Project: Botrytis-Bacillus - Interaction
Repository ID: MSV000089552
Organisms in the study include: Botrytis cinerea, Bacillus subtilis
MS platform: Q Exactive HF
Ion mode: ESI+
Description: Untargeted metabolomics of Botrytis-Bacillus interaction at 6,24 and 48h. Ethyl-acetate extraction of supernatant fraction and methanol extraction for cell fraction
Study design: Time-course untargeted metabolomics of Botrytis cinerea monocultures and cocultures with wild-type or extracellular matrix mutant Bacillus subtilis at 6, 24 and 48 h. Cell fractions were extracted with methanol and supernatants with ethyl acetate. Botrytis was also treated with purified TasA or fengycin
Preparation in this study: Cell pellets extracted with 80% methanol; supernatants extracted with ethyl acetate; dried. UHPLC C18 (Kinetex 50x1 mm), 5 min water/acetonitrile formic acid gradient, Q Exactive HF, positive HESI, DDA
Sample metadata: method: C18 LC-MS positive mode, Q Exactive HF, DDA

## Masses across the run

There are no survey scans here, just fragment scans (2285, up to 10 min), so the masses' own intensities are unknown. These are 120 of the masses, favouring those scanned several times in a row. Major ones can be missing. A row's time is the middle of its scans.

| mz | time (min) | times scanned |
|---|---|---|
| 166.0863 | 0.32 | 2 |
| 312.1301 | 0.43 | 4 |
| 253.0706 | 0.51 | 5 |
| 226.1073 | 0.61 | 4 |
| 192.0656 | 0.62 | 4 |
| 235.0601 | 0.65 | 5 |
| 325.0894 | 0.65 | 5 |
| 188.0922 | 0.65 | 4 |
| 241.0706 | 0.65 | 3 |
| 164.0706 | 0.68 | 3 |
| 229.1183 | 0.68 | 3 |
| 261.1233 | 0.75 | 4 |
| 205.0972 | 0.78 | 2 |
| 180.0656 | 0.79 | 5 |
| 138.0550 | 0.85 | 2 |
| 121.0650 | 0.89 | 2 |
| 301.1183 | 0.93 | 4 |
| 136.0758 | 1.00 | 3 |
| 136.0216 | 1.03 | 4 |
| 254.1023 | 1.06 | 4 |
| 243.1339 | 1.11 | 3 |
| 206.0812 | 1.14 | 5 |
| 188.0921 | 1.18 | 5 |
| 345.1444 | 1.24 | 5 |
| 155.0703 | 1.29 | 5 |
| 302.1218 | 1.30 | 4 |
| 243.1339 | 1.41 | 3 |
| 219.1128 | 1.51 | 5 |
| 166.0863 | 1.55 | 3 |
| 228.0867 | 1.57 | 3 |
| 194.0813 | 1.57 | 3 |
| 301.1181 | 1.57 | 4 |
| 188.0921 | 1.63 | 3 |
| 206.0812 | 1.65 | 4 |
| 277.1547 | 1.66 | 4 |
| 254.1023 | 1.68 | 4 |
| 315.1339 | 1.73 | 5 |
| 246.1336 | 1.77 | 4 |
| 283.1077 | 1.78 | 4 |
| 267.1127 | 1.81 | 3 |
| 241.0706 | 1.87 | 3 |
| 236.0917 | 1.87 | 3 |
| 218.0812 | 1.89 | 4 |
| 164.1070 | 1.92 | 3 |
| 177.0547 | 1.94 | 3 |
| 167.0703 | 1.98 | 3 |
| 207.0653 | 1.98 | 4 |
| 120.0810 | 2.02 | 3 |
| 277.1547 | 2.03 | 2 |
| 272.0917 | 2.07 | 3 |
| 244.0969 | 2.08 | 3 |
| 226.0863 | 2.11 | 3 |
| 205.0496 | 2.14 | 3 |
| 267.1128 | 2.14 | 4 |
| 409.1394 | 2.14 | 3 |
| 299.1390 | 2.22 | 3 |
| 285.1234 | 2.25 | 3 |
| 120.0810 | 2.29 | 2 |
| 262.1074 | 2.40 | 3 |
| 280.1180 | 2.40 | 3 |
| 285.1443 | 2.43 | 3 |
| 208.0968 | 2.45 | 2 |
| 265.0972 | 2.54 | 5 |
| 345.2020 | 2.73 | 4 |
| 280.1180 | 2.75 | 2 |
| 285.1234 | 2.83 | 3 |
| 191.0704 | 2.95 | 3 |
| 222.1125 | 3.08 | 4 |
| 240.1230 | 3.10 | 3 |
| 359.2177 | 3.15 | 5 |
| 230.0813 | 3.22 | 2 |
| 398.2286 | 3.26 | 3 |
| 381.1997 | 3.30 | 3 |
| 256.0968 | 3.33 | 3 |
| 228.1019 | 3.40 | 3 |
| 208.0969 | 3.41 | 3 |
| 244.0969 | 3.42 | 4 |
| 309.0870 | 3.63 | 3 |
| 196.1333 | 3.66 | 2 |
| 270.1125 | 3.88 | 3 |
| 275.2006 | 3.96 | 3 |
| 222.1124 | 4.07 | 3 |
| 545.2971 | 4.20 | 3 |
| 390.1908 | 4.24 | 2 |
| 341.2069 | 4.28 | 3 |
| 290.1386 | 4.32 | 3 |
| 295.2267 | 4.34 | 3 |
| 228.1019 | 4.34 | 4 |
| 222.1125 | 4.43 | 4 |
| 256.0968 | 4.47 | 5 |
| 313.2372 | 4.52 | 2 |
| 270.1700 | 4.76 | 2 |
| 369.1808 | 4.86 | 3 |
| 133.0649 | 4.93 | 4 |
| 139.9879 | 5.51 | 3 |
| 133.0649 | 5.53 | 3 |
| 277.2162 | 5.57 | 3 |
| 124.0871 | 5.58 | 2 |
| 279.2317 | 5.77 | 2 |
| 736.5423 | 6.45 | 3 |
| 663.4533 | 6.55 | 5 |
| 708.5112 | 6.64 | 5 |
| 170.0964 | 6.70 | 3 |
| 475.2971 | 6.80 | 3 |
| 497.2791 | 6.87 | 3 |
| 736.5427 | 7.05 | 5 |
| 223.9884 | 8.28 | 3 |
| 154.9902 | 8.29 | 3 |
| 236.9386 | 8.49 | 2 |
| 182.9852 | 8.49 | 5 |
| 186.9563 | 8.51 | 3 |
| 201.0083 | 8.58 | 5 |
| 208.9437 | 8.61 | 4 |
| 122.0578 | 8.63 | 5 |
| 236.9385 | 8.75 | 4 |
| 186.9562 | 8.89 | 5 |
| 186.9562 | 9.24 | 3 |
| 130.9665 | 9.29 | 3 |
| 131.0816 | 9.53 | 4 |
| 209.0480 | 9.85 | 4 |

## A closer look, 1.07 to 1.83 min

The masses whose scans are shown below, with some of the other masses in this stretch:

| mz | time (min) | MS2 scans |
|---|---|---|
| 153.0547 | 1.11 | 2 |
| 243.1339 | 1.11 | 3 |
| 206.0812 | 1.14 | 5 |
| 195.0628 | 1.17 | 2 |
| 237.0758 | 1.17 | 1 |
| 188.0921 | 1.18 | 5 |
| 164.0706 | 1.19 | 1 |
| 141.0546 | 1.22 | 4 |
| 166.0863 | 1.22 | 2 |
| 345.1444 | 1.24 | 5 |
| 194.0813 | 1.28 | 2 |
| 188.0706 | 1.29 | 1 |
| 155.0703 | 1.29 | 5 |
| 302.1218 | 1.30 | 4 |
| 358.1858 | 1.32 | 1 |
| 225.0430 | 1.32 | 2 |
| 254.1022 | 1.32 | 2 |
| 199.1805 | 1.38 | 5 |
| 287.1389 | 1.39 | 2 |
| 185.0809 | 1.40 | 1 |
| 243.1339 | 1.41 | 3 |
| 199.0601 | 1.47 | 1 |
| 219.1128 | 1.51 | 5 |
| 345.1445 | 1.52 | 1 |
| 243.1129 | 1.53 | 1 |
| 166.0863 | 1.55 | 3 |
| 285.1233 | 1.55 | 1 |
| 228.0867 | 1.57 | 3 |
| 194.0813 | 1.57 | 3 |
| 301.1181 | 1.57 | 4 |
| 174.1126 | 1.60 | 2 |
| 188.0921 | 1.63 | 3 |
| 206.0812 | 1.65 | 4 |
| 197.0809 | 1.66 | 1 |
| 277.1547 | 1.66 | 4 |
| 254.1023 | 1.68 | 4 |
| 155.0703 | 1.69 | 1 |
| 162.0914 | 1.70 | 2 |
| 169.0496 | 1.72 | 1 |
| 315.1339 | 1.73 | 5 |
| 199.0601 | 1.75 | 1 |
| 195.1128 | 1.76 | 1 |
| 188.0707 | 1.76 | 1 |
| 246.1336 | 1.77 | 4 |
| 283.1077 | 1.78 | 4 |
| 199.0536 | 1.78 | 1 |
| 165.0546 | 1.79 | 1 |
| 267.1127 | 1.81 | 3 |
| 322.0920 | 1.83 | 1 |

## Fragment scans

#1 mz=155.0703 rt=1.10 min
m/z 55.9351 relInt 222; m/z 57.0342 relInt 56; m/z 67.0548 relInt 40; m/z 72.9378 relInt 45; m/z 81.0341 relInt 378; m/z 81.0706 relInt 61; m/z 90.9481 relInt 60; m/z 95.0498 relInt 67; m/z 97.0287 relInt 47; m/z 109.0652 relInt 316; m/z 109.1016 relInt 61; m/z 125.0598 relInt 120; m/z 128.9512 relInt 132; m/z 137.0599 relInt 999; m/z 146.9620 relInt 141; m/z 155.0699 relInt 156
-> Likely formula C8H10O3 ([M+H]+, ion C8H11O3+).
Peaks: 155.0699 C8H11O3+ (precursor); 137.0599 C8H9O2+ (H2O lost); 125.0598 C7H9O2+ (CH2O lost); 109.0652 C7H9O+ (CH2O2 lost); 97.0287 C5H5O2+ (C3H6O lost); 95.0498 C6H7O+ (C2H4O2 lost); 81.0706 C6H9+ (C2H2O3 lost); 81.0341 C5H5O+ (C3H6O2 lost); 67.0548 C5H7+ (C3H4O3 lost); 57.0342 C3H5O+ (C5H6O2 lost)

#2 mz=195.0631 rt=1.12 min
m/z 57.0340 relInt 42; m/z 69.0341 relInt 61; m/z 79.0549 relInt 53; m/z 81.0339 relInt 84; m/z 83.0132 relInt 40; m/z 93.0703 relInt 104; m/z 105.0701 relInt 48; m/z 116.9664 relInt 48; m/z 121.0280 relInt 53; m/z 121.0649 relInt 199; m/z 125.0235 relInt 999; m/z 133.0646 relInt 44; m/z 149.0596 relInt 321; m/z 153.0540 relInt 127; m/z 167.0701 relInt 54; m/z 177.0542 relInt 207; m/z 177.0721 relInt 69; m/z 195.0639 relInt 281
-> Precursor loses H2O to 177.0542, C2H2O to 153.0540. Fragments with one fitting formula: 125.0235 C6H5O3+, 93.0703 C7H9+, 81.0339 C5H5O+, 79.0549 C6H7+, 69.0341 C4H5O+. No formula scored well. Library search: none.

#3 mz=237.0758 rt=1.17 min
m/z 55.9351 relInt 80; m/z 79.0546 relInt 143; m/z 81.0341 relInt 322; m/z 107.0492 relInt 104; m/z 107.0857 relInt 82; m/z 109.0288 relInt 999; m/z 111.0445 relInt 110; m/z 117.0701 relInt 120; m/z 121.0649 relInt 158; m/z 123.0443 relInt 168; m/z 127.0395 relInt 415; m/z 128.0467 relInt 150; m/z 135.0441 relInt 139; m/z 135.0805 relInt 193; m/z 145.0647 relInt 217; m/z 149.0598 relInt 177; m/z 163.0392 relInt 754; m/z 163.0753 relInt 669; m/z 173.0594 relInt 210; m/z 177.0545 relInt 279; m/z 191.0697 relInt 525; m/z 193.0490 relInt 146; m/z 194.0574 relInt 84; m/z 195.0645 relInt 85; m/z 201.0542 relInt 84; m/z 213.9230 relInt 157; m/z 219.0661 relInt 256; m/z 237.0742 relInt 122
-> Likely formula C12H12O5 ([M+H]+, ion C12H13O5+).
Peaks: 237.0742 C12H13O5+ (precursor); 219.0661 C12H11O4+ (H2O lost); 201.0542 C12H9O3+ (2 H2O lost); 177.0545 C10H9O3+ (C2H4O2 lost); 173.0594 C11H9O2+ (CH2O2 + H2O lost); 163.0753 C10H11O2+ (C2H2O3 lost); 163.0392 C9H7O3+ (C3H6O2 lost); 149.0598 C9H9O2+ (C3H4O3 lost); 145.0647 C10H9O+ (C2H4O4 lost); 135.0805 C9H11O+; 135.0441 C8H7O2+; 127.0395 C6H7O3+; 123.0443 C7H7O2+; 121.0649 C8H9O+; 117.0701 C9H9+; 111.0445 C6H7O2+; 109.0288 C6H5O2+; 107.0857 C8H11+; 107.0492 C7H7O+; 81.0341 C5H5O+; 79.0546 C6H7+

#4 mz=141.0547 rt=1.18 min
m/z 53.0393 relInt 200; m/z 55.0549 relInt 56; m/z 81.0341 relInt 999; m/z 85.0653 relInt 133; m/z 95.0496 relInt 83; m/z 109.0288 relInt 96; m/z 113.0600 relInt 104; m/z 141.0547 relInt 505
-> Likely formula C7H8O3 ([M+H]+, ion C7H9O3+).
Possible structures for C7H8O3 [M+H]+ (probability): COCc1ccc(C=O)o1 15%; 4-methoxycyclohex-4-ene-1,2-dione, COC1=CCC(=O)C(=O)C1 4%; 4-methoxycyclohex-4-ene-1,3-dione, COC1=CCC(=O)CC1=O 3%; other 78%
Peaks: 141.0547 C7H9O3+ (precursor); 113.0600 C6H9O2+ (CO lost); 109.0288 C6H5O2+ (CH4O lost); 95.0496 C6H7O+ (CH2O2 lost); 85.0653 C5H9O+ (C2O2 lost); 81.0341 C5H5O+ (C2H4O2 lost); 55.0549 C4H7+ (C3H2O3 lost); 53.0393 C4H5+ (C3H4O3 lost)

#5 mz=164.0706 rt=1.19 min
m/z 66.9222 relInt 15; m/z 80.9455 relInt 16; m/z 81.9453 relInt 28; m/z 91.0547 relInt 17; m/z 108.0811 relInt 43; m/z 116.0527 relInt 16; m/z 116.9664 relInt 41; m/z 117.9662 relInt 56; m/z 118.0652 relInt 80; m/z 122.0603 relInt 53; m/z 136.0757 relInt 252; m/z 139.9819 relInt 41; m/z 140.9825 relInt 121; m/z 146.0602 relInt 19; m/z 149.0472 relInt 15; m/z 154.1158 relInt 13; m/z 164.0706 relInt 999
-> Ion formula C9H10NO2+; adduct and structure open.
Peaks: 164.0706 C9H10NO2+ (precursor); 146.0602 C9H8NO+ (H2O lost); 136.0757 C8H10NO+ (CO lost); 122.0603 C7H8NO+ (C2H2O lost); 118.0652 C8H8N+ (CH2O2 lost); 108.0811 C7H10N+ (C2O2 lost); 91.0547 C7H7+ (C2H3NO2 lost)

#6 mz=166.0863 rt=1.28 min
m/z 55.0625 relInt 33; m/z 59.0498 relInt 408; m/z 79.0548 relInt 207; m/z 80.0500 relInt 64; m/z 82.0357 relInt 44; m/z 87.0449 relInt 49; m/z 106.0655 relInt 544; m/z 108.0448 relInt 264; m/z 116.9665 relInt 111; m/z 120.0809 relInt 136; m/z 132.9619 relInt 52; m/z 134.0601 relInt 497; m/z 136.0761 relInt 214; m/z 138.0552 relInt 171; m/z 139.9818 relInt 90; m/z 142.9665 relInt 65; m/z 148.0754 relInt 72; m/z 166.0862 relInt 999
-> Ion formula C9H12NO2+; adduct and structure open.
Peaks: 166.0862 C9H12NO2+ (precursor); 148.0754 C9H10NO+ (H2O lost); 138.0552 C7H8NO2+ (C2H4 lost); 136.0761 C8H10NO+ (CH2O lost); 134.0601 C8H8NO+ (CH4O lost); 120.0809 C8H10N+ (CH2O2 lost); 108.0448 C6H6NO+ (C3H6O lost); 106.0655 C7H8N+ (C2H4O2 lost); 87.0449 C4H7O2+ (C5H5N lost); 80.0500 C5H6N+ (C4H6O2 lost); 79.0548 C6H7+ (C3H5NO2 lost); 59.0498 C3H7O+

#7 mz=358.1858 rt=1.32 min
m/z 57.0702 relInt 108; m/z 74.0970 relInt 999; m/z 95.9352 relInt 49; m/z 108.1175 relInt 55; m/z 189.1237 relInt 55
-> Best ion formula, uncertain: C17H28NO7+.
Possible structures for C17H24O7 [M+NH4]+ (probability): CC(C)(C)OC(=O)c1ccc(C2OC(CO)C(O)C(O)C2O)cc1 14%; CC(C)(C)OC(=O)c1cccc(C2OC(CO)C(O)C(O)C2O)c1 6%; other 80%
Peaks: 74.0970 C4H12N+; 57.0702 C4H9+

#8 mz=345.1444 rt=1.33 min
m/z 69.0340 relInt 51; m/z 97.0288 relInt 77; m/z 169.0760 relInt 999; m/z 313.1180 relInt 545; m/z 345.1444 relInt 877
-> Likely formula C18H20N2O5 ([M+H]+, ion C18H21N2O5+).
Peaks: 345.1444 C18H21N2O5+ (precursor); 169.0760 C11H9N2+; 97.0288 C5H5O2+; 69.0340 C4H5O+

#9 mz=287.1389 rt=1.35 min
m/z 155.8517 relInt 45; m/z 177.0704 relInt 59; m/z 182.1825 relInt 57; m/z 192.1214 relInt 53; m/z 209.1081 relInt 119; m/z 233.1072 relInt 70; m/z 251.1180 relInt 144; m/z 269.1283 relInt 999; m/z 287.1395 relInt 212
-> Likely formula C16H18N2O3 ([M+H]+, ion C16H19N2O3+). Class: Harmala alkaloids.
Possible structures for C16H18N2O3 [M+H]+ (probability): OCC(O)C(O)CCc1nccc2c1[nH]c1ccccc12 (in silico) 11%; other 89%
Peaks: 287.1395 C16H19N2O3+ (precursor); 269.1283 C16H17N2O2+ (H2O lost); 251.1180 C16H15N2O+ (2 H2O lost); 233.1072 C16H13N2+ (3 H2O lost); 209.1081 C14H13N2+ (C2H6O3 lost); 177.0704 C14H9+

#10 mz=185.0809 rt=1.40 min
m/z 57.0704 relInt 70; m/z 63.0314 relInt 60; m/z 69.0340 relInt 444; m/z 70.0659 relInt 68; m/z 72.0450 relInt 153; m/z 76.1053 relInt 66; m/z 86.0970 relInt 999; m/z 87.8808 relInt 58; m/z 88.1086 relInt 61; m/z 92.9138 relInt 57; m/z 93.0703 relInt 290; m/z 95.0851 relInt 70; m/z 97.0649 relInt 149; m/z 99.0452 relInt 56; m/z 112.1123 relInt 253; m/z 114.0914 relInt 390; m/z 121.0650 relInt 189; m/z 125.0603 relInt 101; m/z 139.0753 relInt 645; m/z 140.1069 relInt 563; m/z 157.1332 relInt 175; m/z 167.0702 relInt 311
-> Precursor loses H2O to 167.0702, CH2O2 to 139.0753, C2H4O2 to 125.0603, CH2O2 + H2O to 121.0650. Fragments with one fitting formula: 125.0603 C7H9O2+, 121.0650 C8H9O+, 97.0649 C6H9O+, 93.0703 C7H9+, 69.0340 C4H5O+, 57.0704 C4H9+. No formula scored well. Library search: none.

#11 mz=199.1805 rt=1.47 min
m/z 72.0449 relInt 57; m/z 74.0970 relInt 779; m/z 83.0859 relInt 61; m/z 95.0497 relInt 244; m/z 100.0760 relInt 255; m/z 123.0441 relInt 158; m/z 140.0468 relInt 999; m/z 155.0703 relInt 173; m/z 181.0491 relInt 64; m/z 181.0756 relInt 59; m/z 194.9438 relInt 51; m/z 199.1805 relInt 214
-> Likely formula C11H22N2O ([M+H]+, ion C11H23N2O+).

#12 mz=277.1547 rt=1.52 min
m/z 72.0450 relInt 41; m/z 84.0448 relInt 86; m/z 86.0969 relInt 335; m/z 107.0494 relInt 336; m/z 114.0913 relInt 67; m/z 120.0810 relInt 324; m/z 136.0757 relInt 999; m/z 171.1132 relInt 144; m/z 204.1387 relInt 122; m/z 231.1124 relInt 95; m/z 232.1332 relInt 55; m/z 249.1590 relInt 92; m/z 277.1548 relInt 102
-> Ion formula C15H21N2O3+; adduct and structure open. Class: Carboxylic acids and derivatives.
Possible structures (probability): Cyclo(Tyr-Leu), CC(C)CC1NC(=O)C(Cc2ccc(O)cc2)NC1=O as [M+H]+ 22%; CCC(C)C1NC(=O)C(Cc2ccc(O)cc2)NC1=O as [M+H]+ 21%; H-Leu-Tyr-OH, CC(C)CC(N)C(=O)NC(Cc1ccc(O)cc1)C(=O)O as [M+H-H2O]+ 3%; other 54%
Peaks: 277.1548 C15H21N2O3+ (precursor); 232.1332 C14H18NO2+ (CH3NO lost); 231.1124 C13H15N2O2+ (C2H6O lost); 204.1387 C13H18NO+ (C2H3NO2 lost); 171.1132 C8H15N2O2+; 136.0757 C8H10NO+; 120.0810 C8H10N+; 114.0913 C6H12NO+; 107.0494 C7H7O+; 86.0969 C5H12N+; 84.0448 C4H6NO+; 72.0450 C3H6NO+

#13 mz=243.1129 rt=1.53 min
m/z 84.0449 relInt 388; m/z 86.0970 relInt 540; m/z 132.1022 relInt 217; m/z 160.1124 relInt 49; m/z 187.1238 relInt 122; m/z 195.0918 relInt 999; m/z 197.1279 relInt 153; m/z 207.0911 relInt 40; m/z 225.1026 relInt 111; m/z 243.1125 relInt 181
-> Likely formula C14H14N2O2 ([M+H]+, ion C14H15N2O2+).
Possible structures for C14H14N2O2 [M+H]+ (probability): Fusarindole C, OCCC(O)c1nccc2c1[nH]c1ccccc12 48%; [3-(hydroxymethyl)-9-methylpyrido[3,4-b]indol-4-yl]methanol, Cn1c2ccccc2c2c(CO)c(CO)ncc21 3%; other 49%
Peaks: 243.1125 C14H15N2O2+ (precursor); 225.1026 C14H13N2O+ (H2O lost); 195.0918 C13H11N2+ (CH4O2 lost); 187.1238 C12H15N2+ (C2O2 lost); 160.1124 C11H14N+ (C3HNO2 lost); 84.0449 C4H6NO+

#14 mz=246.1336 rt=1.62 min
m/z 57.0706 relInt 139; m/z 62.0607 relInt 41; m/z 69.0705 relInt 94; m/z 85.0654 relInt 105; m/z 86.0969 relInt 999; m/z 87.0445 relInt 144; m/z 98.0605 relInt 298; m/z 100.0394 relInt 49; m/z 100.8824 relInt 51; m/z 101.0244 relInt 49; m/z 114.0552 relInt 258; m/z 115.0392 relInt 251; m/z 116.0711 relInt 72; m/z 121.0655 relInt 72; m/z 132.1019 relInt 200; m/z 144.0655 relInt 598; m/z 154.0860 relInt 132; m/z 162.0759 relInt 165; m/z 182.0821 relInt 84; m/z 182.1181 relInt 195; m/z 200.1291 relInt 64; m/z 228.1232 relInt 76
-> Likely formula C11H19NO5 ([M+H]+, ion C11H20NO5+). Class: Carboxylic acids and derivatives.
Peaks: 228.1232 C11H18NO4+ (H2O lost); 200.1291 C10H18NO3+ (CH2O2 lost); 182.1181 C10H16NO2+ (CH2O2 + H2O lost); 182.0821 C9H12NO3+; 162.0759 C6H12NO4+ (C5H8O lost); 154.0860 C8H12NO2+ (C3H8O3 lost); 144.0655 C6H10NO3+; 132.1019 C6H14NO2+; 121.0655 C8H9O+; 116.0711 C5H10NO2+; 115.0392 C5H7O3+; 114.0552 C5H8NO2+; 101.0244 C4H5O3+; 100.0394 C4H6NO2+; 98.0605 C5H8NO+; 87.0445 C4H7O2+; 86.0969 C5H12N+; 85.0654 C5H9O+; 69.0705 C5H9+; 62.0607 C2H8NO+; 57.0706 C4H9+

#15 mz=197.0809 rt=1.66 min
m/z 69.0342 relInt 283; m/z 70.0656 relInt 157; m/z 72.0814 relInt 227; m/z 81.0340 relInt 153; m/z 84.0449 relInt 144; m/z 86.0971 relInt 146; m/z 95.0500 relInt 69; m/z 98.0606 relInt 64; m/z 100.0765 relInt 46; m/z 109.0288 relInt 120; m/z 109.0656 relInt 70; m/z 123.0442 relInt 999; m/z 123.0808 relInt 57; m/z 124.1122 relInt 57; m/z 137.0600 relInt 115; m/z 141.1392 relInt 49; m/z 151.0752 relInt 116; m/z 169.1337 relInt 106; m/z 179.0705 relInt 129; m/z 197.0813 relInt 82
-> Precursor loses H2O to 179.0705, CH2O2 to 151.0752, C2H4O2 to 137.0600. Fragments with one fitting formula: 137.0600 C8H9O2+, 123.0808 C8H11O+, 123.0442 C7H7O2+, 109.0288 C6H5O2+, 81.0340 C5H5O+, 69.0342 C4H5O+. No formula scored well. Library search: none.

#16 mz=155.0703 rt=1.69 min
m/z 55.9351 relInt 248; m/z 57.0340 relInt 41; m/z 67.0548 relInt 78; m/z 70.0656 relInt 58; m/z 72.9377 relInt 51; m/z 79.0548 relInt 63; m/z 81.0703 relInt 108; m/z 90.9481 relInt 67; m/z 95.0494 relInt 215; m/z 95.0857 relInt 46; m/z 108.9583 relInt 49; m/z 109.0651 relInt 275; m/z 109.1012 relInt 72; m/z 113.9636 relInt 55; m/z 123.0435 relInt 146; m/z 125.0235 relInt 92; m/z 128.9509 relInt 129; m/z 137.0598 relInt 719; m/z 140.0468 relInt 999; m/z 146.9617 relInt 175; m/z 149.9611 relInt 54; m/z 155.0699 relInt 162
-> Likely formula C8H10O3 ([M+H]+, ion C8H11O3+).
Peaks: 155.0699 C8H11O3+ (precursor); 140.0468 C7H8O3+•; 137.0598 C8H9O2+ (H2O lost); 125.0235 C6H5O3+ (C2H6 lost); 123.0435 C7H7O2+ (CH4O lost); 109.0651 C7H9O+ (CH2O2 lost); 95.0494 C6H7O+ (C2H4O2 lost); 81.0703 C6H9+ (C2H2O3 lost); 79.0548 C6H7+ (C2H4O3 lost); 67.0548 C5H7+ (C3H4O3 lost); 57.0340 C3H5O+ (C5H6O2 lost)

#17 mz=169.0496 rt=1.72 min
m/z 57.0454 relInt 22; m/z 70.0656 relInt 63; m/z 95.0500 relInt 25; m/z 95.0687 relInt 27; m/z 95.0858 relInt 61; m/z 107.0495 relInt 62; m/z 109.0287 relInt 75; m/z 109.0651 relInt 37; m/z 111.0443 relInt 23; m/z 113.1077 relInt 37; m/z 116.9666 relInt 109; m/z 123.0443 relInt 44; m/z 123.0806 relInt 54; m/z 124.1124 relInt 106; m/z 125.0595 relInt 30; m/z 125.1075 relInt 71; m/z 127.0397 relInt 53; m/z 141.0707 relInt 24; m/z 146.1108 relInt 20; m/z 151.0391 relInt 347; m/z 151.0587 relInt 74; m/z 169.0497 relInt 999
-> Precursor loses H2O to 151.0391, C2H2O to 127.0397, CH2O2 to 123.0443, C2H4O2 to 109.0287. Fragments with one fitting formula: 127.0397 C6H7O3+, 123.0443 C7H7O2+, 111.0443 C6H7O2+, 109.0651 C7H9O+, 109.0287 C6H5O2+, 107.0495 C7H7O+, 57.0454 C2H5N2+. No formula scored well. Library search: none.

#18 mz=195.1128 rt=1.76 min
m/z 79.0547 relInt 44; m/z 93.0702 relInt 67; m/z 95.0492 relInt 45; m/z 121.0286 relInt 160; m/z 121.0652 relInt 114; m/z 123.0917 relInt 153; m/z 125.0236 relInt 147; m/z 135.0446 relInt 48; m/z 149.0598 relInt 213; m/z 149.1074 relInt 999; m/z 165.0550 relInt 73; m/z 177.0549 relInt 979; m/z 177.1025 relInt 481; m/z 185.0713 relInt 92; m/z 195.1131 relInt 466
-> Ion formula C10H15N2O2+; adduct and structure open.
Possible structures for C10H14N2O2 [M+H]+ (probability): 3-ethyl-4-(1H-imidazol-5-ylmethyl)oxolan-2-one, CCC1C(=O)OCC1Cc1cnc[nH]1 10%; other 90%
Peaks: 195.1131 C10H15N2O2+ (precursor); 177.1025 C10H13N2O+ (H2O lost); 149.1074 C9H13N2+ (CH2O2 lost); 149.0598 C9H9O2+ (CH6N2 lost); 135.0446 C8H7O2+ (C2H8N2 lost); 123.0917 C7H11N2+ (C3H4O2 lost); 121.0652 C8H9O+ (C2H6N2O lost); 121.0286 C7H5O2+ (C3H10N2 lost); 95.0492 C6H7O+; 93.0702 C7H9+; 79.0547 C6H7+

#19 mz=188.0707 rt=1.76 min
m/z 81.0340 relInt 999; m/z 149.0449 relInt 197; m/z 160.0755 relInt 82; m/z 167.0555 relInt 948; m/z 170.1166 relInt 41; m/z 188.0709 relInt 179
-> Reads as siloxane background ion.

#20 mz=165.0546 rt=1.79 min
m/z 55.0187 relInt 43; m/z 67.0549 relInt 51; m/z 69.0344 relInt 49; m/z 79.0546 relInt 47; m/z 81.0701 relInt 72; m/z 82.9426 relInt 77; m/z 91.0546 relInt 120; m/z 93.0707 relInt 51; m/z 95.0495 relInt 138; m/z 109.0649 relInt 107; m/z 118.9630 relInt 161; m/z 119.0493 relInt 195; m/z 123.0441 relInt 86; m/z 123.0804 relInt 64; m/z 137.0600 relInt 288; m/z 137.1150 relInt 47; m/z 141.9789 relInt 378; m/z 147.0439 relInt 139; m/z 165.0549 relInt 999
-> Ion formula C9H9O3+; adduct and structure open.
Peaks: 165.0549 C9H9O3+ (precursor); 147.0439 C9H7O2+ (H2O lost); 137.0600 C8H9O2+ (CO lost); 123.0441 C7H7O2+ (C2H2O lost); 119.0493 C8H7O+ (CH2O2 lost); 109.0649 C7H9O+ (C2O2 lost); 95.0495 C6H7O+ (C3H2O2 lost); 93.0707 C7H9+ (C2O3 lost); 91.0546 C7H7+ (C2H2O3 lost); 81.0701 C6H9+ (C3O3 lost); 79.0546 C6H7+ (C3H2O3 lost); 69.0344 C4H5O+ (C5H4O2 lost); 67.0549 C5H7+ (C4H2O3 lost); 55.0187 C3H3O+

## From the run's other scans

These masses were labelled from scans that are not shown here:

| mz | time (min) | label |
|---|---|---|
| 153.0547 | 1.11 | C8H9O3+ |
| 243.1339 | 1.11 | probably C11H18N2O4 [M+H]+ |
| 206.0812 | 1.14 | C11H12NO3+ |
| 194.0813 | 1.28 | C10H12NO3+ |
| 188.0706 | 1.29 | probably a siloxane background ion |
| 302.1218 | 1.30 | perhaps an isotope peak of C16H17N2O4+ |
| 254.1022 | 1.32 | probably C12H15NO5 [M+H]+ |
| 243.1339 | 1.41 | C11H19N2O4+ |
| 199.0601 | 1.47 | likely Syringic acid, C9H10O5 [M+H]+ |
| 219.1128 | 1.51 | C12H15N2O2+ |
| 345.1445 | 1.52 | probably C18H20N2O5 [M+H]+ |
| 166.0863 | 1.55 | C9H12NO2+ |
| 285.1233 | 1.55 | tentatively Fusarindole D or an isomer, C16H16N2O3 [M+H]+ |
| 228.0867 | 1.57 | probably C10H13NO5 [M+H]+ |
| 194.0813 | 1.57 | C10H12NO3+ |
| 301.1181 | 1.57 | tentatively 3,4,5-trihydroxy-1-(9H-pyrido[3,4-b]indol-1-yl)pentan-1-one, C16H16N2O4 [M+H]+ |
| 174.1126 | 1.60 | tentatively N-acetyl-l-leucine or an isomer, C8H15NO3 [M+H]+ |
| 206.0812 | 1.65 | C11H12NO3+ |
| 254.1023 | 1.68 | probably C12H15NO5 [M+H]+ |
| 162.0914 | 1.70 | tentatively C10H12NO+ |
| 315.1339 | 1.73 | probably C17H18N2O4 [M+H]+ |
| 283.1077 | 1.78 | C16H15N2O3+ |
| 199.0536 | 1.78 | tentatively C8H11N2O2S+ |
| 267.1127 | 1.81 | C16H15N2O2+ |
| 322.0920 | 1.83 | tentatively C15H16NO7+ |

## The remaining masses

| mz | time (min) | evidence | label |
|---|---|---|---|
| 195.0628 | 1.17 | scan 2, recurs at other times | no label (perhaps background, or a peak's tail) |
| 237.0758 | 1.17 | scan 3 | probably C12H12O5 [M+H]+ |
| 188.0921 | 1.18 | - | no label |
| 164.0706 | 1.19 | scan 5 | C9H10NO2+ |
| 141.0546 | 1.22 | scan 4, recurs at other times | probably C7H8O3 [M+H]+ (perhaps background, or a peak's tail) |
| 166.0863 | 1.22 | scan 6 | C9H12NO2+ |
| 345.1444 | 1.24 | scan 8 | probably C18H20N2O5 [M+H]+ |
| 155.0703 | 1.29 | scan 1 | probably C8H10O3 [M+H]+ |
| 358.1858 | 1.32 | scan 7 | tentatively C17H28NO7+ |
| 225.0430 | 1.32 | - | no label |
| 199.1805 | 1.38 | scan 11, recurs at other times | probably C11H22N2O [M+H]+ (perhaps background, or a peak's tail) |
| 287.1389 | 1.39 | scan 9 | probably C16H18N2O3 [M+H]+ |
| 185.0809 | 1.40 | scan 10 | no label |
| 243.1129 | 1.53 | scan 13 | probably C14H14N2O2 [M+H]+ |
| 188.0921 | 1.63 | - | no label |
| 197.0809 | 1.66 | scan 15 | no label |
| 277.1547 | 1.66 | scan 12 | C15H21N2O3+ |
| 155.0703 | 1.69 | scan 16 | probably C8H10O3 [M+H]+ |
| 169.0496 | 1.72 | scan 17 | no label |
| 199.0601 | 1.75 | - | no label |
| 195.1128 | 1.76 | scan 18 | C10H15N2O2+ |
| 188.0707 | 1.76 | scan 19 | probably a siloxane background ion |
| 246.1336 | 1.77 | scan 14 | probably C11H19NO5 [M+H]+ |
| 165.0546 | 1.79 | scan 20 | C9H9O3+ |